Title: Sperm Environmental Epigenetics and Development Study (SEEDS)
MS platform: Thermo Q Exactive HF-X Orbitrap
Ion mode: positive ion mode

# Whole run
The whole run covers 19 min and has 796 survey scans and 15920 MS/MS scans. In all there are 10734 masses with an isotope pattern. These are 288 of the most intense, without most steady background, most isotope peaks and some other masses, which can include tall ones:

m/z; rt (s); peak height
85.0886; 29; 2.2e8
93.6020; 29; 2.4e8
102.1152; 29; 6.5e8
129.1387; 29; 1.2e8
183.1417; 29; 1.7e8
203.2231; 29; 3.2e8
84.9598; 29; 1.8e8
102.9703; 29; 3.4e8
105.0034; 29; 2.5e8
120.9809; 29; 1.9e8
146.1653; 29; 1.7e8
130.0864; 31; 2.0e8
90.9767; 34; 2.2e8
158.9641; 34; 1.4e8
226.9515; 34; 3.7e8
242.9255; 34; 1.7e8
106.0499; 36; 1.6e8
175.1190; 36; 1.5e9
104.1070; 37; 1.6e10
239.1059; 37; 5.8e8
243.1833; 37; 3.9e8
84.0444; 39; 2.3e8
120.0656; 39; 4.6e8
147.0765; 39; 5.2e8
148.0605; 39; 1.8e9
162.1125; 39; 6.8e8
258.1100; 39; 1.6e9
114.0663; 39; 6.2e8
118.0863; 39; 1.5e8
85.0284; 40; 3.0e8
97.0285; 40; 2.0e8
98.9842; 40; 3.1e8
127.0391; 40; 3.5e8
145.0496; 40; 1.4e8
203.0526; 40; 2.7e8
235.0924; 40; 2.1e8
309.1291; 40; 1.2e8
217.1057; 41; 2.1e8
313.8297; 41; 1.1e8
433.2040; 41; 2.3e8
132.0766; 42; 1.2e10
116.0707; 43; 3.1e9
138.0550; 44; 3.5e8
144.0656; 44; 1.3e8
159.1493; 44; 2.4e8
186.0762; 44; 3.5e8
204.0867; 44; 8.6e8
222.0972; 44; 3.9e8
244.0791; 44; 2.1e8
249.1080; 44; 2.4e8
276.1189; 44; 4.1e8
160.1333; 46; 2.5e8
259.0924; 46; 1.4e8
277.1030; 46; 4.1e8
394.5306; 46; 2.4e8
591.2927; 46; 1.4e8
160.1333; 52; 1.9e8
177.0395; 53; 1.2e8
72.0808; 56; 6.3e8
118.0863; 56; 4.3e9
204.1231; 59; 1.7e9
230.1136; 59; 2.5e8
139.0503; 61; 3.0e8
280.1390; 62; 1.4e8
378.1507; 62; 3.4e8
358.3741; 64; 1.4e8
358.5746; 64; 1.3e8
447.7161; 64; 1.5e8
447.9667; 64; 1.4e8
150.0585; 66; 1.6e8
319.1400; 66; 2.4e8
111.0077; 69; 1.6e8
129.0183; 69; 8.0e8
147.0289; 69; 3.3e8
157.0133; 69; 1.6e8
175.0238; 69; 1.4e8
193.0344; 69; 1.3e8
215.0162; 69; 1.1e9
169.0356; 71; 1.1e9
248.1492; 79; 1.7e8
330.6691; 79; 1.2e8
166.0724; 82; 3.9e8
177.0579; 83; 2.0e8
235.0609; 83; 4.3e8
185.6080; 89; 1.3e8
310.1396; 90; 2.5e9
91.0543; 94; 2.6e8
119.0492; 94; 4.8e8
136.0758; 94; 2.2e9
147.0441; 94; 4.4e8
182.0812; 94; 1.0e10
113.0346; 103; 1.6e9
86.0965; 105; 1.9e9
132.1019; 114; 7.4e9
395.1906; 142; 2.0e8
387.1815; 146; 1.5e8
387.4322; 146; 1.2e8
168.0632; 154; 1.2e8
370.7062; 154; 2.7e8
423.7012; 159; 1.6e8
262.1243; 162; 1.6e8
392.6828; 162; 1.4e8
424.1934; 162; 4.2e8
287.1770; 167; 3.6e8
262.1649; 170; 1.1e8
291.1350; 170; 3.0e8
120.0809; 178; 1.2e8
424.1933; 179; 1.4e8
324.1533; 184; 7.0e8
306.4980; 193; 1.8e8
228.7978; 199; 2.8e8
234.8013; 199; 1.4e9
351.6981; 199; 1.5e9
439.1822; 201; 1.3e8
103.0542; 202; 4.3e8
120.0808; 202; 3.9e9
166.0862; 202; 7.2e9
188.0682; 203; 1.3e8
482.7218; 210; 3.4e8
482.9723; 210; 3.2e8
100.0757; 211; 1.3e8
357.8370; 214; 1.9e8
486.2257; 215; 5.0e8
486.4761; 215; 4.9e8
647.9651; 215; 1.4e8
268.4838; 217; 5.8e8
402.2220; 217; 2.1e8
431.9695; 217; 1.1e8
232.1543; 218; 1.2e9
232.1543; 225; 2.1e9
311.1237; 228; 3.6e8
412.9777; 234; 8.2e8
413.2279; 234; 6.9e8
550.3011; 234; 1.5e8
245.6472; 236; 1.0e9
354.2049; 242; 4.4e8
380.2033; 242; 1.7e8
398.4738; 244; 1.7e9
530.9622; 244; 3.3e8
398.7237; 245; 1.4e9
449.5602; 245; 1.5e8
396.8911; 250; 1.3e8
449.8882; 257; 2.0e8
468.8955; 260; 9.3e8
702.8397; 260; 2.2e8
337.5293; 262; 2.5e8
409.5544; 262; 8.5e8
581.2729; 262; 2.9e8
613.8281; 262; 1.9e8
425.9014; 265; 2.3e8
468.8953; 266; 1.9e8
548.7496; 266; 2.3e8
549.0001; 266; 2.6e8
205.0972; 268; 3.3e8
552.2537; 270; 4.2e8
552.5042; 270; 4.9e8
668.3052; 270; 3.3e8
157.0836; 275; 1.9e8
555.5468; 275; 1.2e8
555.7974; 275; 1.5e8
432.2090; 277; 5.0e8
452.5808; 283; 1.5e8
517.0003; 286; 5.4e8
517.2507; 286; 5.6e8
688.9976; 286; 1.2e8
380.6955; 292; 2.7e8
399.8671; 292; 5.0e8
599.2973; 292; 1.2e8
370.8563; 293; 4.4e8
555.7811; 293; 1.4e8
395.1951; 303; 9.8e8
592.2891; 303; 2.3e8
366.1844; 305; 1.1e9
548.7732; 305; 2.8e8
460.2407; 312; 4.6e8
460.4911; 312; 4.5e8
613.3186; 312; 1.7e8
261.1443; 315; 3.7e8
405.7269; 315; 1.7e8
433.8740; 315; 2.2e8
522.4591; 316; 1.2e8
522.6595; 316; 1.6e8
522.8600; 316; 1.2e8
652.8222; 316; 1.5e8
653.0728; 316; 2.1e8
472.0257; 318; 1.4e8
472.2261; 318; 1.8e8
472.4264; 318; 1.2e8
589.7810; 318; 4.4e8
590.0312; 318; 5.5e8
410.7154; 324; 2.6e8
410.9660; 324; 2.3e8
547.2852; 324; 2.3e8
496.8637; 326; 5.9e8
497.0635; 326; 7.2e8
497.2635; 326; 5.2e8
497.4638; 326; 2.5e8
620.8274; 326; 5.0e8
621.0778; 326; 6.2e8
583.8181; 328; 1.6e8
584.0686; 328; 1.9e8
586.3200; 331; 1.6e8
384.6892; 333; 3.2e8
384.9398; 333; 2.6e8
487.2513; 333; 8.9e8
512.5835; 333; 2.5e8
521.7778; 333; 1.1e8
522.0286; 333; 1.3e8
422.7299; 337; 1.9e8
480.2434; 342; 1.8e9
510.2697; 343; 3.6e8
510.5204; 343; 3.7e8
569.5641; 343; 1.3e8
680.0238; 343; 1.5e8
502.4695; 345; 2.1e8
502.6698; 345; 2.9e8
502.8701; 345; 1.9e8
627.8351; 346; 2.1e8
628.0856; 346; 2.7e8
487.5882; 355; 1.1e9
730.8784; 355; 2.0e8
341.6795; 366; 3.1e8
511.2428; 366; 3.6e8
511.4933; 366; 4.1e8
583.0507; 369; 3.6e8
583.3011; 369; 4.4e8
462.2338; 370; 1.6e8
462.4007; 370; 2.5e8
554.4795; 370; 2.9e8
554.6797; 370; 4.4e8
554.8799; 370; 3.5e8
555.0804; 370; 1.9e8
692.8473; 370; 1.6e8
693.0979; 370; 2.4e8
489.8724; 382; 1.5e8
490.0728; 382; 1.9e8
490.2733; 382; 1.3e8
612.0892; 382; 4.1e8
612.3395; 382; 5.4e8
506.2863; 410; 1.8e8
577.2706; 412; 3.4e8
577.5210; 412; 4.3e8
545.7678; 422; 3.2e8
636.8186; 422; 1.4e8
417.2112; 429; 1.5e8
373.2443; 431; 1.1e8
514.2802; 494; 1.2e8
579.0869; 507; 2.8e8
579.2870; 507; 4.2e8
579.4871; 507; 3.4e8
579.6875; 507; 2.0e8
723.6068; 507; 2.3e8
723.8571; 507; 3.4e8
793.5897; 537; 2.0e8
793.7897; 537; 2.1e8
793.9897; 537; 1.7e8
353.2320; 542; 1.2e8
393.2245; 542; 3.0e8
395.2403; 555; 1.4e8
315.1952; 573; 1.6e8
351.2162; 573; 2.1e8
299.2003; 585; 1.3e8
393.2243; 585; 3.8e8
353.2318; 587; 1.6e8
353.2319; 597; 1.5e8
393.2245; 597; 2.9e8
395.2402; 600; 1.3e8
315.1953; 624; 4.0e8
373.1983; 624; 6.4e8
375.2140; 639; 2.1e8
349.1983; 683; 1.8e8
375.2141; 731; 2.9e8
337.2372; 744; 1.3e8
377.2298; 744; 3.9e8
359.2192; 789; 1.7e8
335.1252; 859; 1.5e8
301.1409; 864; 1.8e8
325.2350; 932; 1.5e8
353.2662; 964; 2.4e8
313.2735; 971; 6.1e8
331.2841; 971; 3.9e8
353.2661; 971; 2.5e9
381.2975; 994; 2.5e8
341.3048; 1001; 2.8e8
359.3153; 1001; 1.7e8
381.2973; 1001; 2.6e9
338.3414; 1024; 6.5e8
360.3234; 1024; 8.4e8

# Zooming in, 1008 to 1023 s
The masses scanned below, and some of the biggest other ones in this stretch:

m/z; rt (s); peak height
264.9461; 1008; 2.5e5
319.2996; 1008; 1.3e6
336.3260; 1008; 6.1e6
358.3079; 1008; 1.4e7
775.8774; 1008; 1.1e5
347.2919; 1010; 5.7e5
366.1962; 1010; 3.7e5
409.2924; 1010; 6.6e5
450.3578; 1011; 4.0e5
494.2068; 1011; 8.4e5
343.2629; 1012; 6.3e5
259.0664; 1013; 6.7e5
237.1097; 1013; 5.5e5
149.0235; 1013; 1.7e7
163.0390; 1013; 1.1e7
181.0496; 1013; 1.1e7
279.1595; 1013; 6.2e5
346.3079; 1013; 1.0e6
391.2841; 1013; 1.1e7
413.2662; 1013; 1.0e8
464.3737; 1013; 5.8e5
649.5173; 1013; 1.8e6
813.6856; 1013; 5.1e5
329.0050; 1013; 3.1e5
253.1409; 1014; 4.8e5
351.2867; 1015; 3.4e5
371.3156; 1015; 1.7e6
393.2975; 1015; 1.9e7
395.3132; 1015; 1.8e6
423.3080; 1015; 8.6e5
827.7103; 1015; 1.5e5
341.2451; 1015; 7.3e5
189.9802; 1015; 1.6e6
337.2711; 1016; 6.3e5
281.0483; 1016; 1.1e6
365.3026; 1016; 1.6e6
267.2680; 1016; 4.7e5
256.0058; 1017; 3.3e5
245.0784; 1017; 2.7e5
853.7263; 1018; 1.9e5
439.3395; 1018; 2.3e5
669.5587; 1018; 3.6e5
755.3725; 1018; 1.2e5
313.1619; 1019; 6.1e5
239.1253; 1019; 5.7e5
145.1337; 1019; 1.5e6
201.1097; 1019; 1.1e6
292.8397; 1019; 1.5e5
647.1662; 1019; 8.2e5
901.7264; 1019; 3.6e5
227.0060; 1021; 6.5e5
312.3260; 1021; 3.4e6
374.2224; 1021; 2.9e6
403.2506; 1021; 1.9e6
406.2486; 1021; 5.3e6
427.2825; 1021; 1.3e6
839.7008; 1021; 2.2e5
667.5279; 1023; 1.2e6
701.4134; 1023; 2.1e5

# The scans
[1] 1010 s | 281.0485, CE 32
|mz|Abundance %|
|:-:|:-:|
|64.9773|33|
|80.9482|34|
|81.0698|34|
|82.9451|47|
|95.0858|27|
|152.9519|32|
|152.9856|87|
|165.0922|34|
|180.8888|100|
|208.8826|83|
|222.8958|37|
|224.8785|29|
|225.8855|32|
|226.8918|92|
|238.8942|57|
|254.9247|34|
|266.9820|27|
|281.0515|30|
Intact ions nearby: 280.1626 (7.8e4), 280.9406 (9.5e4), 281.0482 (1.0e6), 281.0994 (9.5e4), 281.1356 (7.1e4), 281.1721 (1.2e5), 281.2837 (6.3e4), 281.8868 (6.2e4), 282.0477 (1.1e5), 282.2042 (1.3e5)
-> Likely inorganic or metal-containing ion. Confidence 0.80.

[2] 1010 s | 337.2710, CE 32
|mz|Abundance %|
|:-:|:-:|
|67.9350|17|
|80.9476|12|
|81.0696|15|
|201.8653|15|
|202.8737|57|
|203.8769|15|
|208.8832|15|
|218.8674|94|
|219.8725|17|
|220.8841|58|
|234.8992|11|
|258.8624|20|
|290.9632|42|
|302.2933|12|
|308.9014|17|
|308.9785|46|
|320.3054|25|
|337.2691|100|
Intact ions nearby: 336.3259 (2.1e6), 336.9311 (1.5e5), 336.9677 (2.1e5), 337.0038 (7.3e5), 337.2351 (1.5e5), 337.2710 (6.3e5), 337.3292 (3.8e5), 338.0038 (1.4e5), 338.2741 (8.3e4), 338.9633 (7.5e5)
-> Low-mass fragments fit 81.0696 C6H9+. No formula scored well. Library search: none. The spectrum may be mixed.

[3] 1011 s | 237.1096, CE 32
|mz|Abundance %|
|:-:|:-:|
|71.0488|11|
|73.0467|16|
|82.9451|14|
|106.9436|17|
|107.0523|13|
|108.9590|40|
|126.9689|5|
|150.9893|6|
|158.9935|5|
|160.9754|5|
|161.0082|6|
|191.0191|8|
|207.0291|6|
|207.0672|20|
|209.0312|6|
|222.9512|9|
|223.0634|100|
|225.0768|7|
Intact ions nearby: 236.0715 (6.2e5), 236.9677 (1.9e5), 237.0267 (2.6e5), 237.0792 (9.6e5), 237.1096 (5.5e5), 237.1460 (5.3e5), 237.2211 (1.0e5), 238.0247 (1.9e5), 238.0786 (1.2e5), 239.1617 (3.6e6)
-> Likely siloxane background ion. Confidence 0.95. The spectrum may be mixed.

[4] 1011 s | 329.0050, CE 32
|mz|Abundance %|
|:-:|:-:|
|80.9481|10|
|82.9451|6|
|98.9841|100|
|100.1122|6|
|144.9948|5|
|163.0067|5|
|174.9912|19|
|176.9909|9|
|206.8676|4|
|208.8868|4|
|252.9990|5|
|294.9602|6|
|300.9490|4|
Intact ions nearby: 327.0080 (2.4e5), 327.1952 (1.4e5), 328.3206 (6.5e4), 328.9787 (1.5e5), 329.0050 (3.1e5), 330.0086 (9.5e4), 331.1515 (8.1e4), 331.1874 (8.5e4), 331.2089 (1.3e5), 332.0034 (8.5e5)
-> Likely inorganic or metal-containing ion. Confidence 0.80.

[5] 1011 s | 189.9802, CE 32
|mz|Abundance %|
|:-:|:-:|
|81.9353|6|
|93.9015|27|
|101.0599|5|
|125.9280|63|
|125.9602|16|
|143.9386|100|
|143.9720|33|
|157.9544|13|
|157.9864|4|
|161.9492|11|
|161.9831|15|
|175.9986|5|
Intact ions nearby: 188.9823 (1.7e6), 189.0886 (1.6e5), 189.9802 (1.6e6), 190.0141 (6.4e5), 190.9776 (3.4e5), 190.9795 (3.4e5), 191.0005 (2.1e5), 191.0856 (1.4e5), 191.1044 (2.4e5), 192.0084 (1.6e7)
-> Likely inorganic or metal-containing ion. Confidence 0.80.

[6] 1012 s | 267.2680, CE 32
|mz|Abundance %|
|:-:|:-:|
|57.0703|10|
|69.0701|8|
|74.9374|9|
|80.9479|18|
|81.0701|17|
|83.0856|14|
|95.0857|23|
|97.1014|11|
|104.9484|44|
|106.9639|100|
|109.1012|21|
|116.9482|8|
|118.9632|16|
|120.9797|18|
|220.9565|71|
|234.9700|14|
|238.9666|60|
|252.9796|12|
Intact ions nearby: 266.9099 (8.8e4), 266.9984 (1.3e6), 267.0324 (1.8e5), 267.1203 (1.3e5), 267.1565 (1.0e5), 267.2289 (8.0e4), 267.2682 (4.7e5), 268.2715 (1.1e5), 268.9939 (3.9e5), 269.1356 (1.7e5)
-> Ion formula probably C18H35O+. Much of the strong signal is not assigned to this ion. The spectrum may be mixed.

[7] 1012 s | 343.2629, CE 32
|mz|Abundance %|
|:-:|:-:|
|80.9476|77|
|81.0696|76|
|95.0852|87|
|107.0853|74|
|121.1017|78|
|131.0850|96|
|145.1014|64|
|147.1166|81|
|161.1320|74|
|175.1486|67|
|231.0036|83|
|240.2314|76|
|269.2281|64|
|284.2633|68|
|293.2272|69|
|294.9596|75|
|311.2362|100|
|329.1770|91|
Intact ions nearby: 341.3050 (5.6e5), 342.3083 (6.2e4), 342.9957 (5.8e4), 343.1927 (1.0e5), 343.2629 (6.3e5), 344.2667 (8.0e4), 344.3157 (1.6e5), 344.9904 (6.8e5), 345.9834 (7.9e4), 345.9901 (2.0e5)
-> The ion is C23H35O2+. Confidence 0.90.
Fragment ions:
- 81.0696 C6H9+
- 95.0852 C7H11+
- 107.0853 C8H11+
- 121.1017 C9H13+
- 131.0850 C10H11+
- 145.1014 C11H13+
- 147.1166 C11H15+
- 161.1320 C12H17+
- 175.1486 C13H19+
- 293.2272 C22H29+
- 311.2362 C22H31O+ loss of CH4O

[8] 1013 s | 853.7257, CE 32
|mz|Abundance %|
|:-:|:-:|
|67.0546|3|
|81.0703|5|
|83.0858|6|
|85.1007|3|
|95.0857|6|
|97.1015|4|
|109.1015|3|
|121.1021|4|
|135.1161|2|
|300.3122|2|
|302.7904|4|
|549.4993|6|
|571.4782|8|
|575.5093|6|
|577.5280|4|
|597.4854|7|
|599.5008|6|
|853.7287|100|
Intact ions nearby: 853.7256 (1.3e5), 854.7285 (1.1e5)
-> The ion is C53H98NaO6+. Confidence 0.96.
Fragment ions:
- 67.0546 C5H7+
- 81.0703 C6H9+
- 83.0858 C6H11+
- 85.1007 C6H13+
- 95.0857 C7H11+
- 97.1015 C7H13+
- 109.1015 C8H13+
- 121.1021 C9H13+
- 135.1161 C10H15+
- 549.4993 C37H66NaO+
- 597.4854 C37H66NaO4+
- 599.5008 C37H68NaO4+
- 853.7287 C53H98NaO6+ precursor

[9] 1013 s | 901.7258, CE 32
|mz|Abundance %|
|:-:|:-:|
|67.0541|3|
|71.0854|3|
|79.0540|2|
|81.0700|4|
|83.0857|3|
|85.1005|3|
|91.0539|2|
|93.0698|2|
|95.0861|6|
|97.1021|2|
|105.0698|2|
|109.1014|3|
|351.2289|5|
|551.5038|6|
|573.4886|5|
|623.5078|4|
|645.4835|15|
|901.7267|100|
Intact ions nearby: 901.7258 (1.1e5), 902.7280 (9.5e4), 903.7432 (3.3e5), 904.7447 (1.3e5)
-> The ion is C57H98NaO6+. Confidence 0.97.
Fragment ions:
- 67.0541 C5H7+
- 71.0854 C5H11+
- 79.0540 C6H7+
- 81.0700 C6H9+
- 83.0857 C6H11+
- 85.1005 C6H13+
- 91.0539 C7H7+
- 93.0698 C7H9+
- 95.0861 C7H11+
- 97.1021 C7H13+
- 105.0698 C8H9+
- 109.1014 C8H13+
- 351.2289 C22H32NaO2+
- 551.5038 C35H67O4+
- 573.4886 C37H65O4+
- 901.7267 C57H98NaO6+ precursor

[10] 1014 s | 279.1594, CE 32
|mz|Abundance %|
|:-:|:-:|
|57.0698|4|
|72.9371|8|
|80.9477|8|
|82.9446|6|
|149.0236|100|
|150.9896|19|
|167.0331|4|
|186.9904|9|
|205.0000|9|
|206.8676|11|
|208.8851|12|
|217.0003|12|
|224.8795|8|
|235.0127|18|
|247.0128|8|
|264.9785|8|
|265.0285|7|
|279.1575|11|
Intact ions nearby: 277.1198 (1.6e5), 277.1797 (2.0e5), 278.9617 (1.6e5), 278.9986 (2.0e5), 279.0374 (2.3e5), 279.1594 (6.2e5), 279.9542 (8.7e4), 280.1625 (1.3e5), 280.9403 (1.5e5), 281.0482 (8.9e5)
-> The ion is C16H23O4+. Confidence 0.99. Class: Benzene and substituted derivatives.
Candidates for C16H22O4 [M+H]+, with the chance of each:
- Octyl hydrogen phthalate, CCCCCCCCOC(=O)c1ccccc1C(=O)O: 0.11
- Diisobutyl phthalate, CC(C)COC(=O)c1ccccc1C(=O)OCC(C)C: 0.08
- MEHP, CCCCC(CC)COC(=O)c1ccccc1C(=O)O: 0.07
- Dibutyl phthalate, CCCCOC(=O)c1ccccc1C(=O)OCCCC: 0.05
- other: 0.69
Fragment ions:
- 57.0698 C4H9+
- 149.0236 C8H5O3+
- 167.0331 C8H7O4+
- 279.1575 C16H23O4+ precursor

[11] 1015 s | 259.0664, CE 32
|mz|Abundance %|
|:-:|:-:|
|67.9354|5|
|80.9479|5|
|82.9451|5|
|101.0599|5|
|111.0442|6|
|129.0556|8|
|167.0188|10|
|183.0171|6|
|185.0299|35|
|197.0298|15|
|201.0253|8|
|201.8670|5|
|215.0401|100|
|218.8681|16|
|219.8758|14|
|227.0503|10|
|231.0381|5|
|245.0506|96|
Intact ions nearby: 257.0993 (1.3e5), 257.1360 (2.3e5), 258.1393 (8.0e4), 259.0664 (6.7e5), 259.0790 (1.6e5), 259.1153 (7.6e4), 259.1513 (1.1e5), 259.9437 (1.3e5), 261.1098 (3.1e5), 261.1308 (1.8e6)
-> No formula scored well. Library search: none.

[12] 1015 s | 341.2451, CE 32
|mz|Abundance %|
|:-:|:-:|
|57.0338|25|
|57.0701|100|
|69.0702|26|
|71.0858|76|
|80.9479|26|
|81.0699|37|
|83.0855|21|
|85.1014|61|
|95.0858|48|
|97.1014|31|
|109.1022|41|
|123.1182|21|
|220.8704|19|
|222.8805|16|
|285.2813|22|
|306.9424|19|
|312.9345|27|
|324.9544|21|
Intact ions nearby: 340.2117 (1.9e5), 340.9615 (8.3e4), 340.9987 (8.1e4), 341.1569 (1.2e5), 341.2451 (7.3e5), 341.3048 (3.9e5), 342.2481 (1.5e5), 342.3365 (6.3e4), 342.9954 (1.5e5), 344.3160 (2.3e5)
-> The ion is C21H34NaO2+. Another ion of the same compound would help confirm this. Confidence 0.94.
Fragment ions:
- 57.0338 C3H5O+
- 57.0701 C4H9+
- 69.0702 C5H9+
- 71.0858 C5H11+
- 81.0699 C6H9+
- 83.0855 C6H11+
- 85.1014 C6H13+
- 95.0858 C7H11+
- 97.1014 C7H13+
- 109.1022 C8H13+

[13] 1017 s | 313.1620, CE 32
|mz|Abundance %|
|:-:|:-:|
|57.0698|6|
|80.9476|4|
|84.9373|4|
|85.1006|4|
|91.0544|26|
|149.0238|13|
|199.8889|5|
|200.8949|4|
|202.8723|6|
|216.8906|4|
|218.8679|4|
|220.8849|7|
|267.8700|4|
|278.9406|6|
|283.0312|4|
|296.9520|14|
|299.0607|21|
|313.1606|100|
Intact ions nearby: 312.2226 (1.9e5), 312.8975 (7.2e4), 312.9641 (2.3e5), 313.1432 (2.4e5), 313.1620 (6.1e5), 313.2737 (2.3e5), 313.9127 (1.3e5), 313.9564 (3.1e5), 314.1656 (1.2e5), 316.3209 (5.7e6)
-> Low-mass fragments fit 91.0544 C7H7+, 57.0698 C4H9+. Commonly read as 91.0544 (benzyl or tropylium), though other structures fit. No formula scored well. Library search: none. The spectrum may be mixed.

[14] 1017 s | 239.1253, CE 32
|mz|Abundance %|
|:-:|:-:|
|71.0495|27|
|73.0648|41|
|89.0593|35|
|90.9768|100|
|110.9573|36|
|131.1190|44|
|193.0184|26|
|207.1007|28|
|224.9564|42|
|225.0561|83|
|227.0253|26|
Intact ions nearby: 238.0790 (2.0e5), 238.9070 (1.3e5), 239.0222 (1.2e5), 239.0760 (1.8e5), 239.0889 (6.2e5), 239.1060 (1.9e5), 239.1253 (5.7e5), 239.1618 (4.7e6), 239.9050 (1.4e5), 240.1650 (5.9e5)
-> Likely metal adduct ion. This scan alone may not settle the call. Confidence 0.90. The spectrum may be mixed.

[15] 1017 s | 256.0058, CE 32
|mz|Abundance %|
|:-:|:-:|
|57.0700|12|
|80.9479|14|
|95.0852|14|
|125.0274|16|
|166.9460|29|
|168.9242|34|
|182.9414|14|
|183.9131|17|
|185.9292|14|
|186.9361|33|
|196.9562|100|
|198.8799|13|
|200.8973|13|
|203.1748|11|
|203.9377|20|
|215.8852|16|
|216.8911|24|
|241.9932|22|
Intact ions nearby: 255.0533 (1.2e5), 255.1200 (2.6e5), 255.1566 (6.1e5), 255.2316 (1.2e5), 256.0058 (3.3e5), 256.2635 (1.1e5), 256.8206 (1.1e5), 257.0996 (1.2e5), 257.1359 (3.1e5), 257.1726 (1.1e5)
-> Likely inorganic or metal-containing ion. Confidence 0.80.

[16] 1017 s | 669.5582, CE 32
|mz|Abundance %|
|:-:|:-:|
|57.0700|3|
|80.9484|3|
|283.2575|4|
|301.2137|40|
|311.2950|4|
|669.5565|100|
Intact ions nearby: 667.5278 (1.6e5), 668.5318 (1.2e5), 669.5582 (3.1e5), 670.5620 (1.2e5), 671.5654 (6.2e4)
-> Low-mass fragments fit 57.0700 C4H9+. Tentative formulas, best first: C45H74NaO2+ 0.09. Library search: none.

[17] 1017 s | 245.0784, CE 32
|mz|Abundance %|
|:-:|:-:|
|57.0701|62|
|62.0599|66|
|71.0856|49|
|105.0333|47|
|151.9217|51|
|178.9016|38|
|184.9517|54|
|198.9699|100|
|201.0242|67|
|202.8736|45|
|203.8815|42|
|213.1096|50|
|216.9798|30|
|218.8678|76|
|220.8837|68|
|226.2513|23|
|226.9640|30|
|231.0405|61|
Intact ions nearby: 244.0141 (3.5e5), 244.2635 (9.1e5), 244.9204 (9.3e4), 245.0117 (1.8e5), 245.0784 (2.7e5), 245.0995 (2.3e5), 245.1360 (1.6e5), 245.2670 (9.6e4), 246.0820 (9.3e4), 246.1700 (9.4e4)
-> Low-mass fragments fit 71.0856 C5H11+, 62.0599 C2H8NO+, 57.0701 C4H9+. No formula scored well. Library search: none. The spectrum may be mixed.

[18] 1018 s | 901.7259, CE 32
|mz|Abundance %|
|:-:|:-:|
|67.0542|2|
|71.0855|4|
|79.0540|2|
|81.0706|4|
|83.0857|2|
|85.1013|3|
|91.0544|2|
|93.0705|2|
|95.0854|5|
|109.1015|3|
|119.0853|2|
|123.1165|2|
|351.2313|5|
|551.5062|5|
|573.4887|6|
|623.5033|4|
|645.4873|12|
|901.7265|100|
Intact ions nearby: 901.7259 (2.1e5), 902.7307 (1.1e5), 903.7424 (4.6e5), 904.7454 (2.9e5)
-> C57H98NaO6+; most likely C57H98O6 as [M+Na]+. No structure assigned. Confidence 0.96.
Fragment ions:
- 67.0542 C5H7+
- 71.0855 C5H11+
- 79.0540 C6H7+
- 81.0706 C6H9+
- 83.0857 C6H11+
- 85.1013 C6H13+
- 91.0544 C7H7+
- 93.0705 C7H9+
- 95.0854 C7H11+
- 109.1015 C8H13+
- 119.0853 C9H11+
- 123.1165 C9H15+
- 351.2313 C24H31O2+
- 573.4887 C37H65O4+
- 645.4873 C41H66NaO4+
- 901.7265 C57H98NaO6+ precursor

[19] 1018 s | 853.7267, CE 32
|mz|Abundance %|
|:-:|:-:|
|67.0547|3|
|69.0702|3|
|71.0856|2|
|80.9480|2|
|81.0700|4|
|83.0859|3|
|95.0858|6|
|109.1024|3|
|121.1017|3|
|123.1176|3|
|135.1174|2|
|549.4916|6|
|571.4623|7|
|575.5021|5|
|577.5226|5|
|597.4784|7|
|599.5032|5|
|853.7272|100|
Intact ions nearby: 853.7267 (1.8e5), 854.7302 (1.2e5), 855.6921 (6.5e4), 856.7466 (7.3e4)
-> The ion is C53H98NaO6+. Confidence 0.96.
Fragment ions:
- 67.0547 C5H7+
- 69.0702 C5H9+
- 71.0856 C5H11+
- 81.0700 C6H9+
- 83.0859 C6H11+
- 95.0858 C7H11+
- 121.1017 C9H13+
- 123.1176 C9H15+
- 135.1174 C10H15+
- 853.7272 C53H98NaO6+ precursor

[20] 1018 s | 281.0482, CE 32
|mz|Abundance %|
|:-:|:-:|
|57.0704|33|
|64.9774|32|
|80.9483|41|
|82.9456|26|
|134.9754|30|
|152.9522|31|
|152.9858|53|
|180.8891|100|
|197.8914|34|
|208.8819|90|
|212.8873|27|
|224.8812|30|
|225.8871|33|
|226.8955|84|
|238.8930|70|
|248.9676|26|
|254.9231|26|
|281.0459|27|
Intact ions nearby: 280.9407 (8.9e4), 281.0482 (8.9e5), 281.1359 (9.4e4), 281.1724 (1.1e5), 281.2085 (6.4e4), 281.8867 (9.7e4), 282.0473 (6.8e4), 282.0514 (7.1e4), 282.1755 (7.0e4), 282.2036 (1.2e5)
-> Likely inorganic or metal-containing ion. Confidence 0.80.

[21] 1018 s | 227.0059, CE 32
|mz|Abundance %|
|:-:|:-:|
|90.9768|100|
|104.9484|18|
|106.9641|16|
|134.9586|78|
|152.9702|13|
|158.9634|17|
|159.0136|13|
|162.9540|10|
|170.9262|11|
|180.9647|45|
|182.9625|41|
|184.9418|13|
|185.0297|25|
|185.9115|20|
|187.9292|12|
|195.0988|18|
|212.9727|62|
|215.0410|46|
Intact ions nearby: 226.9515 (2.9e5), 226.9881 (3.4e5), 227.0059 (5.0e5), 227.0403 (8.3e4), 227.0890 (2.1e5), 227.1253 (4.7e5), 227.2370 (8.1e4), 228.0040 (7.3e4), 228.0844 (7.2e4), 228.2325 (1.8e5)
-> Likely inorganic or metal-containing ion. Confidence 0.80. The spectrum may be mixed.

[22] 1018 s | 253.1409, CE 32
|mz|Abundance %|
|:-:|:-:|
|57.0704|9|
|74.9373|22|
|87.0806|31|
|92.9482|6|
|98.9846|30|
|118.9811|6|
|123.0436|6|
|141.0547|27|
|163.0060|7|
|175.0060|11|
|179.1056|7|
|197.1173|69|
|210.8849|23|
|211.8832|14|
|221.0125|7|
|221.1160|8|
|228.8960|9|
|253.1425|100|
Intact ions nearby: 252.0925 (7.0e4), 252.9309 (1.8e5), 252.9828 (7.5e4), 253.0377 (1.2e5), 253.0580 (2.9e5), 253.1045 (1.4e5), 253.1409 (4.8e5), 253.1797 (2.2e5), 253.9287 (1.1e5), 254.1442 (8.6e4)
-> Ion formula probably C12H22NaO4+. Confidence 0.64. The spectrum may be mixed.
Candidates for C12H22O4 [M+Na]+, with the chance of each:
- Dodecanedioic acid, O=C(O)CCCCCCCCCCC(=O)O: 0.40
- other: 0.60
Fragment ions:
- 57.0704 C4H9+
- 87.0806 C5H11O+
- 123.0436 C7H7O2+
- 141.0547 C7H9O3+
- 197.1173 C11H17O3+
- 221.1160 C11H18NaO3+ loss of CH4O
- 253.1425 C12H22NaO4+ precursor

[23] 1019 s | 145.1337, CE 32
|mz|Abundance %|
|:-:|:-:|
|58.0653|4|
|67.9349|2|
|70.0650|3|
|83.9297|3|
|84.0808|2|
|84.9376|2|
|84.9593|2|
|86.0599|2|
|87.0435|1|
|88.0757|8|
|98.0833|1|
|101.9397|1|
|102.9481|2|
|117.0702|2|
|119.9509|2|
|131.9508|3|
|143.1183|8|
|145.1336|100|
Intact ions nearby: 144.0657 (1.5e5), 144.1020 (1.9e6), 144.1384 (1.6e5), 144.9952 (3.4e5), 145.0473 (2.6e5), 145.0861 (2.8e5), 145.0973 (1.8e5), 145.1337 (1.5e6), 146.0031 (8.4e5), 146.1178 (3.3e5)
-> The ion is C7H17N2O+. The spectrum may be mixed.

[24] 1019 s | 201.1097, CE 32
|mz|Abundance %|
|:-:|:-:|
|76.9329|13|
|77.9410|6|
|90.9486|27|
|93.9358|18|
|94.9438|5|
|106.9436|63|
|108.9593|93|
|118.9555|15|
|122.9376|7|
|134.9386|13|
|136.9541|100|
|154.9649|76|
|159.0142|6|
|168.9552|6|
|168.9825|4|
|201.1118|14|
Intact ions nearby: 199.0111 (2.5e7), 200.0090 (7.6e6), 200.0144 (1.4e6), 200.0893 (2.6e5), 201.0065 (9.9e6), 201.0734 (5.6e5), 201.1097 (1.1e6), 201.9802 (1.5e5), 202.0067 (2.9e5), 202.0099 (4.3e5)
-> Likely inorganic or metal-containing ion. Confidence 0.80. The spectrum may be mixed.

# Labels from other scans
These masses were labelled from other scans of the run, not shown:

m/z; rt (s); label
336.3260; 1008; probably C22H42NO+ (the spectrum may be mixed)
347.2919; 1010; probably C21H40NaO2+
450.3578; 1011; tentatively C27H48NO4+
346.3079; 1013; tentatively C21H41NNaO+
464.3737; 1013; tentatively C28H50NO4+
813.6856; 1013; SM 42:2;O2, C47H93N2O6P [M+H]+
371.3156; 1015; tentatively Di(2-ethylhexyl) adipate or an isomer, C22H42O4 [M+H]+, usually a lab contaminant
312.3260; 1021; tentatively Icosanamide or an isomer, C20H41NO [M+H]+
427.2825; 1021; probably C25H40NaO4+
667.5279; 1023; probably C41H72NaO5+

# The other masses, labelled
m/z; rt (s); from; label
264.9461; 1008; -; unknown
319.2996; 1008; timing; probably [M+H-NH3]+ of the molecule that gives 336.3260 (C22H41NO)
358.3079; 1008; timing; probably [M+Na]+ of the molecule that gives 336.3260 (C22H41NO)
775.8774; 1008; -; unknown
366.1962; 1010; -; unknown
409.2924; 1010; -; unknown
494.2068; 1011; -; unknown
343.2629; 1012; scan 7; C23H35O2+
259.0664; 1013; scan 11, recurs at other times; unknown (perhaps background, or a peak's tail)
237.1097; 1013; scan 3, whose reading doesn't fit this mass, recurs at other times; unknown (perhaps background, or a peak's tail)
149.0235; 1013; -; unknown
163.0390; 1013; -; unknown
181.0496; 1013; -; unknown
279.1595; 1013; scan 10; C16H23O4+
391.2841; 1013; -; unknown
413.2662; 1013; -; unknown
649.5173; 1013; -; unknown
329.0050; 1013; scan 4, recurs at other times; probably an inorganic or metal-containing ion (perhaps background, or a peak's tail)
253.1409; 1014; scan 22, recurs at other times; tentatively C12H22NaO4+ (the spectrum may be mixed) (perhaps background, or a peak's tail)
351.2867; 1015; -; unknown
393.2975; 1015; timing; probably [M+Na]+ of the molecule that gives 371.3156 (tentatively Di(2-ethylhexyl) adipate or an isomer), usually a lab contaminant
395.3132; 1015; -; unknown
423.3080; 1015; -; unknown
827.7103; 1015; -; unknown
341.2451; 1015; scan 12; probably C21H34NaO2+
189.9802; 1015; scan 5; probably an inorganic or metal-containing ion
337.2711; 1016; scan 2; unknown
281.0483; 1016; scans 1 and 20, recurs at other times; probably an inorganic or metal-containing ion (perhaps background, or a peak's tail)
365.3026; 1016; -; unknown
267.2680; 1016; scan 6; tentatively C18H35O+ (the spectrum may be mixed)
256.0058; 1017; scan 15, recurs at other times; probably an inorganic or metal-containing ion (perhaps background, or a peak's tail)
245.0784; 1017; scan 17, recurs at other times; unknown (perhaps background, or a peak's tail)
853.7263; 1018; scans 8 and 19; C53H98NaO6+
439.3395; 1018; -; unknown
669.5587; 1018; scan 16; unknown
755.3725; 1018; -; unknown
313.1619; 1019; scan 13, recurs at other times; unknown (perhaps background, or a peak's tail)
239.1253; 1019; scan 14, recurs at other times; probably a metal adduct ion (perhaps background, or a peak's tail)
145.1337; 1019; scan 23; probably C7H17N2O+ (the spectrum may be mixed)
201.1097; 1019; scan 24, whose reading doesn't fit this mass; unknown
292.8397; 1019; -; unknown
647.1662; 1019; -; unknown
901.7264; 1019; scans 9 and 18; probably C57H98O6 [M+Na]+
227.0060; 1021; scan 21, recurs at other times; probably an inorganic or metal-containing ion (perhaps background, or a peak's tail)
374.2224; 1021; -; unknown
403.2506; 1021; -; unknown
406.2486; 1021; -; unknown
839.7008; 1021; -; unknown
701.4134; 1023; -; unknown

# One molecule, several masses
- At 1008 s, 3 masses probably come from one molecule, C22H41NO: 336.3260 [M+H]+, 358.3079 [M+Na]+ and 319.2996 [M+H-NH3]+.
- At 1015 s, 2 masses probably come from one molecule, tentatively Di(2-ethylhexyl) adipate or an isomer (C22H42O4), usually a lab contaminant: 371.3156 [M+H]+ and 393.2975 [M+Na]+.